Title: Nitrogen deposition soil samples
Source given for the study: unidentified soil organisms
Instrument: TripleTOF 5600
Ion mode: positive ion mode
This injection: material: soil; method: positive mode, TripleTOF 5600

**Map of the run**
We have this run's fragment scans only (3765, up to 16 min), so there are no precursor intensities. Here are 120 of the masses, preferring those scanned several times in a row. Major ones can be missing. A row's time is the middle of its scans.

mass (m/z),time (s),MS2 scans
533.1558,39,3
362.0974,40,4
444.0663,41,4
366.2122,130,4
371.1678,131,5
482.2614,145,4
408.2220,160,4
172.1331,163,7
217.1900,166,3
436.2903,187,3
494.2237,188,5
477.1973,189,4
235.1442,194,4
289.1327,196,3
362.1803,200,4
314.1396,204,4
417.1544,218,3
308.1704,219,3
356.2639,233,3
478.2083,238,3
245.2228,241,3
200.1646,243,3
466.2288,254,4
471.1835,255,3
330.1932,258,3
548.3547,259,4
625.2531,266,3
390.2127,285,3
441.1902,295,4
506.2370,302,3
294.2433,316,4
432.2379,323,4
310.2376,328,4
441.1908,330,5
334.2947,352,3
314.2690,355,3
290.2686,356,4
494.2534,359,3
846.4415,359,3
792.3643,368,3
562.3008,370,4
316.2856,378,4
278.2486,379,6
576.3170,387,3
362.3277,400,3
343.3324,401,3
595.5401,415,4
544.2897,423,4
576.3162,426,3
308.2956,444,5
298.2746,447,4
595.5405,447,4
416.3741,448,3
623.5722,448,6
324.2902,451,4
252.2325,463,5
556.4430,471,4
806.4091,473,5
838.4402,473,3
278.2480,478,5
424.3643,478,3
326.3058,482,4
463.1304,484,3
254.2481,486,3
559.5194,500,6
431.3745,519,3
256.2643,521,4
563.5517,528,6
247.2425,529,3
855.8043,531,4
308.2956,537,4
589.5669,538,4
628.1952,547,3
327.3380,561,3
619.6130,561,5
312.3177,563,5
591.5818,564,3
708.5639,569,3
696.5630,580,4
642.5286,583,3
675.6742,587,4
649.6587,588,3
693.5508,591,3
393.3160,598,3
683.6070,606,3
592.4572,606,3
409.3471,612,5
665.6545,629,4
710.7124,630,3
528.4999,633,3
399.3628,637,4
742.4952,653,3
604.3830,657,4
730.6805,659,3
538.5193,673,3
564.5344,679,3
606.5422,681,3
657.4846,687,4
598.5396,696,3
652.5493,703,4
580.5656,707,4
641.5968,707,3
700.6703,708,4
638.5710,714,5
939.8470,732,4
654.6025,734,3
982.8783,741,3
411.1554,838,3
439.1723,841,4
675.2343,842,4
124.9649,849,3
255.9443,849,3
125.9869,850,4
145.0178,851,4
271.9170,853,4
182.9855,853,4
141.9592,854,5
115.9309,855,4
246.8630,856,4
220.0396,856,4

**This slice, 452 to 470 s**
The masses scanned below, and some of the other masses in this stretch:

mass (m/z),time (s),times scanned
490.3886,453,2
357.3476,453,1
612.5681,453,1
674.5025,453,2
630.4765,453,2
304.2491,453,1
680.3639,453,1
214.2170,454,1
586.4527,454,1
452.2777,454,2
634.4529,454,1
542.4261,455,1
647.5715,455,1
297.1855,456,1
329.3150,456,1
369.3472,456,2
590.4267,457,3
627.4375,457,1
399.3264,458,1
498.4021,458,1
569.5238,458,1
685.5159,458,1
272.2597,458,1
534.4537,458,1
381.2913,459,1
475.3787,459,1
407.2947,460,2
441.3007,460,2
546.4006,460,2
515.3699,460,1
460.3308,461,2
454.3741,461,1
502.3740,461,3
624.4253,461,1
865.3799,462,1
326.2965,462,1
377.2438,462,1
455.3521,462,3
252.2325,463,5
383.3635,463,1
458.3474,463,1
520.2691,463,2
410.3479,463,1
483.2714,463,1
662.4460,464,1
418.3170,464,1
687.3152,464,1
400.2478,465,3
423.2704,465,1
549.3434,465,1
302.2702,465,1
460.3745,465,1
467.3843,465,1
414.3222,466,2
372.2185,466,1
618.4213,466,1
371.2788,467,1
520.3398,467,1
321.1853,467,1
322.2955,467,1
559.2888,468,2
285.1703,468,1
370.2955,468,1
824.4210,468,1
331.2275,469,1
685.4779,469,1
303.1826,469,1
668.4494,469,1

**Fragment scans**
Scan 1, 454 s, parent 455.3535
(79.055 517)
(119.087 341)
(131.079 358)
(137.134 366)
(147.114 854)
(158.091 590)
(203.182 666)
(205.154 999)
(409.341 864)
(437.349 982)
Composition C30H47O3+; not identified further.

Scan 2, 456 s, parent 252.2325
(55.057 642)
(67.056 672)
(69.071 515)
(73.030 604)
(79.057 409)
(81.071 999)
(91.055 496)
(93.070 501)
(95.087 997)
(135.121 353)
Tentatively the lipid FA 16:2 amide (C16H29NO, [M+H]+).
Peak formulas, by exact mass: 69.071 C5H9+ loss of C11H21NO; 81.071 C6H9+ loss of C10H21NO; 91.055 C7H7+; 93.070 C7H9+ loss of C9H21NO; 95.087 C7H11+ loss of C9H19NO

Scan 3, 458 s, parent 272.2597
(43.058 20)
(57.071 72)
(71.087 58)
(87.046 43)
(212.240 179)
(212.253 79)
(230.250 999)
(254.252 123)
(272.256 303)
[M+H]+ of C16H33NO2; a weak lead is N-dodecyl-N-(2-hydroxyethyl)acetamide, CCCCCCCCCCCCN(CCO)C(C)=O or something close to it. Likely class: Carboxylic acids and derivatives.
Peak formulas, by exact mass: 57.071 C4H9+; 212.240 C14H30N+ loss of C2H4O2; 230.250 C14H32NO+ loss of C2H2O; 272.256 precursor

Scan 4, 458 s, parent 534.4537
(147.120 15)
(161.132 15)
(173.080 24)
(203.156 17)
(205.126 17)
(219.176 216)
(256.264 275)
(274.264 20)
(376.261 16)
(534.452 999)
Tentative composition C33H60NO4+.
Ranked candidates for C33H59NO4 [M+H]+: CCCCCCCCCCCCN(CCO)CCOC(=O)CCc1cc(C(C)(C)C)c(O)c(C(C)(C)C)c1 (in silico) (15%); something else (85%)
Peak formulas, by exact mass: 161.132 C12H17+; 173.080 C8H13O4+; 219.176 C15H23O+; 256.264 C16H34NO+; 534.452 precursor

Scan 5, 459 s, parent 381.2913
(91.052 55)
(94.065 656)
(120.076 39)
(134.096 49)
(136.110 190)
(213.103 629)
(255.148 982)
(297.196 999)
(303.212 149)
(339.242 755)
Tentative formulas, best first: C25H37N2O+, score 0.78. If right, neutral C25H36N2O, [M+H]+. Under C25H37N2O+: assigned product ions: 339.242 C22H31N2O+, 303.212 C23H27+, 297.196 C19H25N2O+, 255.148 C16H19N2O+, 213.103 C13H13N2O+, 134.096 C9H12N+, 94.065 C6H8N+. Neutral losses: C3H6 to 339.242.

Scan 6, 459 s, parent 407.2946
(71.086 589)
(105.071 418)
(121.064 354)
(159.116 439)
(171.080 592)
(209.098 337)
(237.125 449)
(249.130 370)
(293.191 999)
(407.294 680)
Tentative composition C28H39O2+.
Ranked candidates for C28H38O2 [M+H]+: CC(=O)C1(Cc2ccccc2)CCC2C3CC=C4CC(O)CCC4(C)C3CCC21C (5%); CC12CCC(O)CC1=CCC1C2CCC2(C)C(C(=O)C=CC3=CCCC=C3)CCC12 (3%); CC12CCC(O)CC1=CCC1C2CCC2(C)C(C(=O)CCc3ccccc3)CCC12 (3%); something else (89%)
Peak formulas, by exact mass: 71.086 C5H11+; 105.071 C8H9+; 121.064 C8H9O+; 159.116 C12H15+; 171.080 C12H11O+; 209.098 C15H13O+ loss of C13H26O; 249.130 C18H17O+ loss of C10H22O; 293.191 C21H25O+ loss of C7H14O; 407.294 precursor

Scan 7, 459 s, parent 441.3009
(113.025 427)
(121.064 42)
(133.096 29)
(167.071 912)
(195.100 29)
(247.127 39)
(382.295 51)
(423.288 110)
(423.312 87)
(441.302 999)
Likely formula C28H40O4 ([M+H]+, ion C28H41O4+).
Ranked candidates for C28H40O4 [M+H]+: C=C1CCC2C3(C)CC(C=C(C)C)OC3CCC2(C)C1Cc1c(OC)oc(C)c(C)c1=O (21%); C=C1CCC2C3(C)CC(C=C(C)C)OC3CCC2(C)C1Cc1c(OC)c(C)c(C)oc1=O (4%); C=C(C)CC1CC2C(CCC3(C)C(Cc4c(OC)oc(C)c(C)c4=O)C(=C)CCC23C)O1 (4%); something else (71%)
Peak formulas, by exact mass: 113.025 C5H5O3+; 121.064 C8H9O+; 167.071 C9H11O3+; 423.288 C28H39O3+ loss of H2O; 441.302 precursor

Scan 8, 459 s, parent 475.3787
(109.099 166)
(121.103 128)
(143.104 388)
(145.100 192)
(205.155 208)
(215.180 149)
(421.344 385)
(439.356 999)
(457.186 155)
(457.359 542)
Composition C30H51O4+; not identified further.

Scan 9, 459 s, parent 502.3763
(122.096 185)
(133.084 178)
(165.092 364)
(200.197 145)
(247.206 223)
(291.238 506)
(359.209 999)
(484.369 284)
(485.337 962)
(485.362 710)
Composition C27H52NO7+; not identified further. This scan alone may not settle the call.

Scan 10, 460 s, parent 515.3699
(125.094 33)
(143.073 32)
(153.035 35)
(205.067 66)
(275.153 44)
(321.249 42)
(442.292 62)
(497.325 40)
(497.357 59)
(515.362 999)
Neutral losses: H2O to 497.357.

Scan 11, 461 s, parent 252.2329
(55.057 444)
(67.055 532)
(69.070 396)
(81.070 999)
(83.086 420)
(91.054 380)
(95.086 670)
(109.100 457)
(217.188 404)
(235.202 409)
Tentatively the lipid FA 16:2 amide (C16H29NO, [M+H]+).
Peak formulas, by exact mass: 67.055 C5H7+ loss of C11H23NO; 69.070 C5H9+ loss of C11H21NO; 81.070 C6H9+ loss of C10H21NO; 83.086 C6H11+ loss of C10H19NO; 91.054 C7H7+; 95.086 C7H11+ loss of C9H19NO; 109.100 C8H13+ loss of C8H17NO

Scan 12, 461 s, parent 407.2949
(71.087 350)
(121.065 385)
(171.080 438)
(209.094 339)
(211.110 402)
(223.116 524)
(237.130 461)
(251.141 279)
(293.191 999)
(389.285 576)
Tentative composition C28H39O2+.
Peak formulas, by exact mass: 71.087 C5H11+; 121.065 C8H9O+; 171.080 C12H11O+; 237.130 C17H17O+ loss of C11H22O; 293.191 C21H25O+ loss of C7H14O; 389.285 C28H37O+ loss of H2O

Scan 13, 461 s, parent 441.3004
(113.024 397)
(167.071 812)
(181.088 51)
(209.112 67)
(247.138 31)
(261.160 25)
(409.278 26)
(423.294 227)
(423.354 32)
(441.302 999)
Likely formula C28H40O4 ([M+H]+, ion C28H41O4+).
Ranked candidates for C28H40O4 [M+H]+: C=C1CCC2C3(C)CC(C=C(C)C)OC3CCC2(C)C1Cc1c(OC)oc(C)c(C)c1=O (20%); C=C1CCC2C3(C)CC(C=C(C)C)OC3CCC2(C)C1Cc1c(OC)c(C)c(C)oc1=O (4%); C=C(C)CC1CC2C(CCC3(C)C(Cc4c(OC)oc(C)c(C)c4=O)C(=C)CCC23C)O1 (4%); something else (72%)
Peak formulas, by exact mass: 113.024 C5H5O3+; 167.071 C9H11O3+; 181.088 C10H13O3+; 423.294 C28H39O3+ loss of H2O; 441.302 precursor

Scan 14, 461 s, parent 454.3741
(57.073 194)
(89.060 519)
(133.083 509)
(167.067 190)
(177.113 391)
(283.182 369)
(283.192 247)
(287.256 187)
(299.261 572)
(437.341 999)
Fragments with one fitting formula: 89.060 C4H9O2+.

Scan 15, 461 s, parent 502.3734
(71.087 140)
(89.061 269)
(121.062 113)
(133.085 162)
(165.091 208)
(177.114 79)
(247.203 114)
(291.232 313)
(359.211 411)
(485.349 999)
Likely formula C27H48O7 ([M+NH4]+, ion C27H52NO7+). Likely class: Benzene and substituted derivatives.
Ranked candidates for C27H48O7 [M+NH4]+: CCCCCCC(C)(C)c1ccc(OCCOCCOCCOCCOCCOCCO)cc1 (13%); CCCCCCCCCc1ccc(OCCOCCOCCOCCOCCOCCO)cc1 (12%); something else (75%)
Peak formulas, by exact mass: 165.091 C10H13O2+; 485.349 C27H49O7+ loss of NH3

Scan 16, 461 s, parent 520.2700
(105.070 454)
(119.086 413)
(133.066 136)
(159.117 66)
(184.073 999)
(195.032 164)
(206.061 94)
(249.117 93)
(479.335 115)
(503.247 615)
Tentative formulas, best first: C31H38NO6+, score 0.48; C23H42N3O8S+, score 0.23; C26H43NNaO6S+, score 0.22. Neutral losses: NH3 to 503.247. Fragments with one fitting formula: 105.070 C8H9+.

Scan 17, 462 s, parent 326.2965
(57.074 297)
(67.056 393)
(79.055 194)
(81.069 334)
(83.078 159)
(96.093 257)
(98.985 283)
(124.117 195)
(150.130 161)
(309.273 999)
Fragments with one fitting formula: 79.055 C6H7+.

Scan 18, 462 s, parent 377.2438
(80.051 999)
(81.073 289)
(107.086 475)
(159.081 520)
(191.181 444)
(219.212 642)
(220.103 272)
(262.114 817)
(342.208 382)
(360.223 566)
Tentative composition C21H33N2O4+.

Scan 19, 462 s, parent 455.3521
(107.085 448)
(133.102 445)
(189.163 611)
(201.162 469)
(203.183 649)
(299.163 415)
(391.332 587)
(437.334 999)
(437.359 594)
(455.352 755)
Composition C30H47O3+; not identified further.

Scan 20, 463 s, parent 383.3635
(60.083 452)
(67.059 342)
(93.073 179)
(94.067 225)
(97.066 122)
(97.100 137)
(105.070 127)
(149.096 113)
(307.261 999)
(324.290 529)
Tentative composition C23H47N2O2+. This ion alone may not settle the call. Some main peaks are unassigned, so the spectrum may be mixed.

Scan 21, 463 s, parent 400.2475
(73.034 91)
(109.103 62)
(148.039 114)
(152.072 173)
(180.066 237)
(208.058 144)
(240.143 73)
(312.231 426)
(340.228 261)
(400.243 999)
Neutral losses: C2H4O2 to 340.228. Fragments with one fitting formula: 109.103 C8H13+.

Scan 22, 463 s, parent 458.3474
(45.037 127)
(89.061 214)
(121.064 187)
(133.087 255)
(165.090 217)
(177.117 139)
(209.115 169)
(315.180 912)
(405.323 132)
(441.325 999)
Likely formula C25H44O6 ([M+NH4]+, ion C25H48NO6+).
Ranked candidates for C25H44O6 [M+NH4]+: CCCCCCC(C)(C)c1ccc(OCCOCCOCCOCCOCCO)cc1 (50%); CCCCCCCCCc1ccc(OCCOCCOCCOCCOCCO)cc1 (6%); CCC(C)CCC(CC)c1ccc(OCCOCCOCCOCCOCCO)cc1 (4%); CCCCCC(C)(CC)c1ccc(OCCOCCOCCOCCOCCO)cc1 (4%); something else (36%)
Peak formulas, by exact mass: 121.064 C8H9O+; 165.090 C10H13O2+; 315.180 C16H27O6+ loss of C9H21N; 405.323 C22H45O6+ loss of C3H3N; 441.325 C25H45O6+ loss of NH3

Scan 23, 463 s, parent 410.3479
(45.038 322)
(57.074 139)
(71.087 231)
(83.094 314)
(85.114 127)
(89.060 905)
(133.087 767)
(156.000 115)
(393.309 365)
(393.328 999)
Composition C21H48NO6+; not identified further. This scan alone may not settle the call.

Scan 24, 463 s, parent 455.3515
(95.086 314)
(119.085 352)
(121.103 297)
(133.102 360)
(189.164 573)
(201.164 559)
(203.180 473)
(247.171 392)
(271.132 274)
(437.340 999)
Likely formula C30H46O3 ([M+H]+, ion C30H47O3+).
Ranked candidates for C30H46O3 [M+H]+: 3-Hydroxy-11-ursen-28,13-olide, CC1CCC23CCC4(C)C5(C)CCC6C(C)(C)C(O)CCC6(C)C5C=CC4(OC2=O)C3C1C (8%); Sanguisorbigenin, CC1=C(C)C2C3=CCC4C5(C)CCC(O)C(C)(C)C5CCC4(C)C3(C)CCC2(C(=O)O)CC1 (8%); something else (84%)
Peak formulas, by exact mass: 95.086 C7H11+; 119.085 C9H11+; 121.103 C9H13+; 133.102 C10H13+; 189.164 C14H21+; 201.164 C15H21+; 203.180 C15H23+; 247.171 C16H23O2+; 271.132 C17H19O3+ loss of C13H28; 437.340 C30H45O2+ loss of H2O

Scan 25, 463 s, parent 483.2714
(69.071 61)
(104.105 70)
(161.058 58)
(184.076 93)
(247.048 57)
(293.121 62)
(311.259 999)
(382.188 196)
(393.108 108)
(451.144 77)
Likely formula C22H43O9P ([M+H]+, ion C22H44O9P+). Likely class: Glycerophospholipids. This scan alone may not settle the call.
Peak formulas, by exact mass: 69.071 C5H9+; 311.259 C19H35O3+ loss of C3H9O6P

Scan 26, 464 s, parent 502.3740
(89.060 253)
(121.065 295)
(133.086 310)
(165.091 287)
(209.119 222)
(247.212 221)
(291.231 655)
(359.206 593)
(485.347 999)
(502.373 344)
Likely formula C27H48O7 ([M+NH4]+, ion C27H52NO7+). Likely class: Benzene and substituted derivatives.
Ranked candidates for C27H48O7 [M+NH4]+: CCCCCCC(C)(C)c1ccc(OCCOCCOCCOCCOCCOCCO)cc1 (13%); CCCCCCCCCc1ccc(OCCOCCOCCOCCOCCOCCO)cc1 (12%); something else (75%)
Peak formulas, by exact mass: 121.065 C8H9O+; 165.091 C10H13O2+; 209.119 C12H17O3+; 359.206 C18H31O7+ loss of C9H21N; 485.347 C27H49O7+ loss of NH3; 502.373 precursor

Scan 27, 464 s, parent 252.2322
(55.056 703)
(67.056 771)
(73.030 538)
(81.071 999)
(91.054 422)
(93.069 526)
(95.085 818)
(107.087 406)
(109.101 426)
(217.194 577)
Tentatively the lipid FA 16:2 amide (C16H29NO, [M+H]+).
Peak formulas, by exact mass: 81.071 C6H9+ loss of C10H21NO; 91.054 C7H7+; 93.069 C7H9+ loss of C9H21NO; 95.085 C7H11+ loss of C9H19NO; 107.087 C8H11+ loss of C8H19NO; 109.101 C8H13+ loss of C8H17NO; 217.194 C16H25+ loss of H2O + NH3

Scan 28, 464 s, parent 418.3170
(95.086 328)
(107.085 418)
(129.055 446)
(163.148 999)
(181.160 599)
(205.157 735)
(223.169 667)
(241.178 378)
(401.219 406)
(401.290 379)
Neutral losses: NH3 to 401.290. Fragments with one fitting formula: 95.086 C7H11+.

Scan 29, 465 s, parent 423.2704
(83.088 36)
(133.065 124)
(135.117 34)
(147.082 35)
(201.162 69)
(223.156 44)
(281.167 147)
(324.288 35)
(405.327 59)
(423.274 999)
Fragments with one fitting formula: 135.117 C10H15+.

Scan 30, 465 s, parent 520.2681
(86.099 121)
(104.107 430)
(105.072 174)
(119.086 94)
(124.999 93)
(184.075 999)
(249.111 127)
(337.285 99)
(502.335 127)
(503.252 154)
Fragments with one fitting formula: 119.086 C9H11+, 104.107 C5H14NO+.

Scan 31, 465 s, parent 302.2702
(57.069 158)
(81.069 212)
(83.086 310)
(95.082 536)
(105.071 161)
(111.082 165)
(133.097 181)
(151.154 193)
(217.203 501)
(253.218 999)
Tentative composition C17H36NO3+. This scan alone may not settle the call.
Peak formulas, by exact mass: 57.069 C4H9+; 81.069 C6H9+; 83.086 C6H11+; 105.071 C8H9+; 111.082 C7H11O+; 253.218 C16H29O2+

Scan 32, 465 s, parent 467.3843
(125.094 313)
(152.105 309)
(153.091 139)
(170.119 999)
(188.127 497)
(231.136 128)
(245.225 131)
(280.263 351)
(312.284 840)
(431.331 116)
Tentative composition C27H51N2O4+.
Peak formulas, by exact mass: 153.091 C9H13O2+; 170.119 C9H16NO2+; 188.127 C9H18NO3+; 280.263 C18H34NO+ loss of C9H17NO3

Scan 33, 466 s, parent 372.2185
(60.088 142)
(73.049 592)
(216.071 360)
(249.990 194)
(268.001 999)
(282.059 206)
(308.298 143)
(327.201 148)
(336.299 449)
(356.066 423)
No annotation.

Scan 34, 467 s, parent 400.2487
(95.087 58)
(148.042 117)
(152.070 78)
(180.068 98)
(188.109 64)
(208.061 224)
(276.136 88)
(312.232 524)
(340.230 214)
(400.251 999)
Tentative composition C24H34NO4+.
Ranked candidates for C24H33NO4 [M+H]+: C=C1CC23CCC1CC2C12CCCC4(C)C5OCCN5C1OC3C(OC(C)=O)C42 (14%); CCCCOc1ccc2c(O)c(OCC=C(C)CCC=C(C)C)c(=O)n(C)c2c1 (4%); CCCCOc1c(O)c2ccc(OCC=C(C)CCC=C(C)C)cc2n(C)c1=O (3%); something else (79%)
Peak formulas, by exact mass: 95.087 C7H11+; 152.070 C8H10NO2+; 188.109 C12H14NO+; 208.061 C10H10NO4+ loss of C14H24; 312.232 C21H30NO+ loss of C3H4O3; 340.230 C22H30NO2+ loss of C2H4O2; 400.251 precursor

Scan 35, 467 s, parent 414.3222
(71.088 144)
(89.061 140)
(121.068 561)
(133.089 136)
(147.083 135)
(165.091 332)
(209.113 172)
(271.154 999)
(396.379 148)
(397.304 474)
Likely formula C23H40O5 ([M+NH4]+, ion C23H44NO5+). This scan alone may not settle the call.
Ranked candidates for C23H40O5 [M+NH4]+: CCCCCCC(C)(C)c1ccc(OCCOCCOCCOCCO)cc1 (31%); nonoxynol 4, CCCCCCCCCc1ccc(OCCOCCOCCOCCO)cc1 (5%); something else (64%)
Peak formulas, by exact mass: 165.091 C10H13O2+; 271.154 C14H23O5+ loss of C9H21N

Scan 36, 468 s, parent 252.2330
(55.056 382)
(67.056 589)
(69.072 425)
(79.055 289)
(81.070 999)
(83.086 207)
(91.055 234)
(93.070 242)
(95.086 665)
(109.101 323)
Tentatively the lipid FA 16:2 amide (C16H29NO, [M+H]+).
Peak formulas, by exact mass: 67.056 C5H7+ loss of C11H23NO; 79.055 C6H7+ loss of C10H23NO; 81.070 C6H9+ loss of C10H21NO; 83.086 C6H11+ loss of C10H19NO; 91.055 C7H7+; 93.070 C7H9+ loss of C9H21NO; 95.086 C7H11+ loss of C9H19NO; 109.101 C8H13+ loss of C8H17NO

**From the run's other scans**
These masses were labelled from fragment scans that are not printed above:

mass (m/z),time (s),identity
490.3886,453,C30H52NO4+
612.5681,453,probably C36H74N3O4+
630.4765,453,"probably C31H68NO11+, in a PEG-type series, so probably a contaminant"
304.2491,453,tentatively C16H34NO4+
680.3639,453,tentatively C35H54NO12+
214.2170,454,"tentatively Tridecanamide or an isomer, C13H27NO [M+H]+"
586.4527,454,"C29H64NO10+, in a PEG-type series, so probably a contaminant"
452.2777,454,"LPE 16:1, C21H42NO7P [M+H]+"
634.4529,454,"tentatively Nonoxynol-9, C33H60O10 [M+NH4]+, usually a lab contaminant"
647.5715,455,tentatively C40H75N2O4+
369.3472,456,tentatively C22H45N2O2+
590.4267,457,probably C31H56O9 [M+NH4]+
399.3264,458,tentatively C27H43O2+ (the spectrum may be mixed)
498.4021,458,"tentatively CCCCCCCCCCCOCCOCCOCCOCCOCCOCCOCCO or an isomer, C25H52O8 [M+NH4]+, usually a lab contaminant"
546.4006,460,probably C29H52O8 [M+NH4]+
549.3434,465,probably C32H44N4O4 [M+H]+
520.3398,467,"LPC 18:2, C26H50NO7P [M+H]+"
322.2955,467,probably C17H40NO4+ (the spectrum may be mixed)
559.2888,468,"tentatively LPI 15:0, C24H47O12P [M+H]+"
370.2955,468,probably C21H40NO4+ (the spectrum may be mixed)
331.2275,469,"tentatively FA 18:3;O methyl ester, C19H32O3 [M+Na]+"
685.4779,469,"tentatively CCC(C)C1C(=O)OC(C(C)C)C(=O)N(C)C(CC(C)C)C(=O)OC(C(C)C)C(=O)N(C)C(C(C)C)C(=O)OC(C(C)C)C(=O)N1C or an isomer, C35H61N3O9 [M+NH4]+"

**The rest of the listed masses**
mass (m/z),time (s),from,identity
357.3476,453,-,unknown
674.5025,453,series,"probably an ethoxylated polymer, one of a series with steps of C2H4O"
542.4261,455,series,"probably an ethoxylated polymer, one of a series with steps of C2H4O"
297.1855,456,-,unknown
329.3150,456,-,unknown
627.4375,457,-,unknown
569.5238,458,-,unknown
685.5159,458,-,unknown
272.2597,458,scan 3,"tentatively N-dodecyl-N-(2-hydroxyethyl)acetamide or an isomer, C16H33NO2 [M+H]+, usually a lab contaminant"
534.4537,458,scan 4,tentatively C33H60NO4+
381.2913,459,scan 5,unknown
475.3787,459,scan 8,probably C30H51O4+
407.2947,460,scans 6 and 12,tentatively C28H39O2+
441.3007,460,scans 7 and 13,probably C28H40O4 [M+H]+
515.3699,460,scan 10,unknown
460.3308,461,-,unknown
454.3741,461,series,"probably an ethoxylated polymer, one of a series with steps of C2H4O"
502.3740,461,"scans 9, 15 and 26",probably C27H48O7 [M+NH4]+
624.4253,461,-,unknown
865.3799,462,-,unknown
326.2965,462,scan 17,unknown
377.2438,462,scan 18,tentatively C21H33N2O4+
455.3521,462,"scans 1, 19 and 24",probably C30H46O3 [M+H]+
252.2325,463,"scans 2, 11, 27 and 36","tentatively FA 16:2 amide, C16H29NO [M+H]+"
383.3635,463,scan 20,tentatively C23H47N2O2+ (the spectrum may be mixed)
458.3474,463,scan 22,probably C25H44O6 [M+NH4]+
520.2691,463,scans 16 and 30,unknown
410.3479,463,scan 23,"probably C21H48NO6+, in a PEG-type series, so probably a contaminant"
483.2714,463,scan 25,probably C22H43O9P [M+H]+
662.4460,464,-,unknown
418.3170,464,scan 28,unknown
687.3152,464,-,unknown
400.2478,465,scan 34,tentatively C24H34NO4+
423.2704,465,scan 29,unknown
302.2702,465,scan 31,tentatively C17H36NO3+
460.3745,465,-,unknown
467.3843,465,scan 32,tentatively C27H51N2O4+
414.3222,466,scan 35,probably C23H40O5 [M+NH4]+
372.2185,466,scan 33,unknown
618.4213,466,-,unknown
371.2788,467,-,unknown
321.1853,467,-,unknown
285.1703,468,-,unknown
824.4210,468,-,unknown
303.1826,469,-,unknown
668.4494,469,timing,probably [M+H]+ of the molecule that gives 685.4779 (C35H61N3O9)

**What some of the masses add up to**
- At 469 s, 2 masses probably come from one molecule, tentatively CCC(C)C1C(=O)OC(C(C)C)C(=O)N(C)C(CC(C)C)C(=O)OC(C(C)C)C(=O)N(C)C(C(C)C)C(=O)OC(C(C)C)C(=O)N1C or an isomer (C35H61N3O9): 685.4779 [M+NH4]+ and 668.4494 [M+H]+.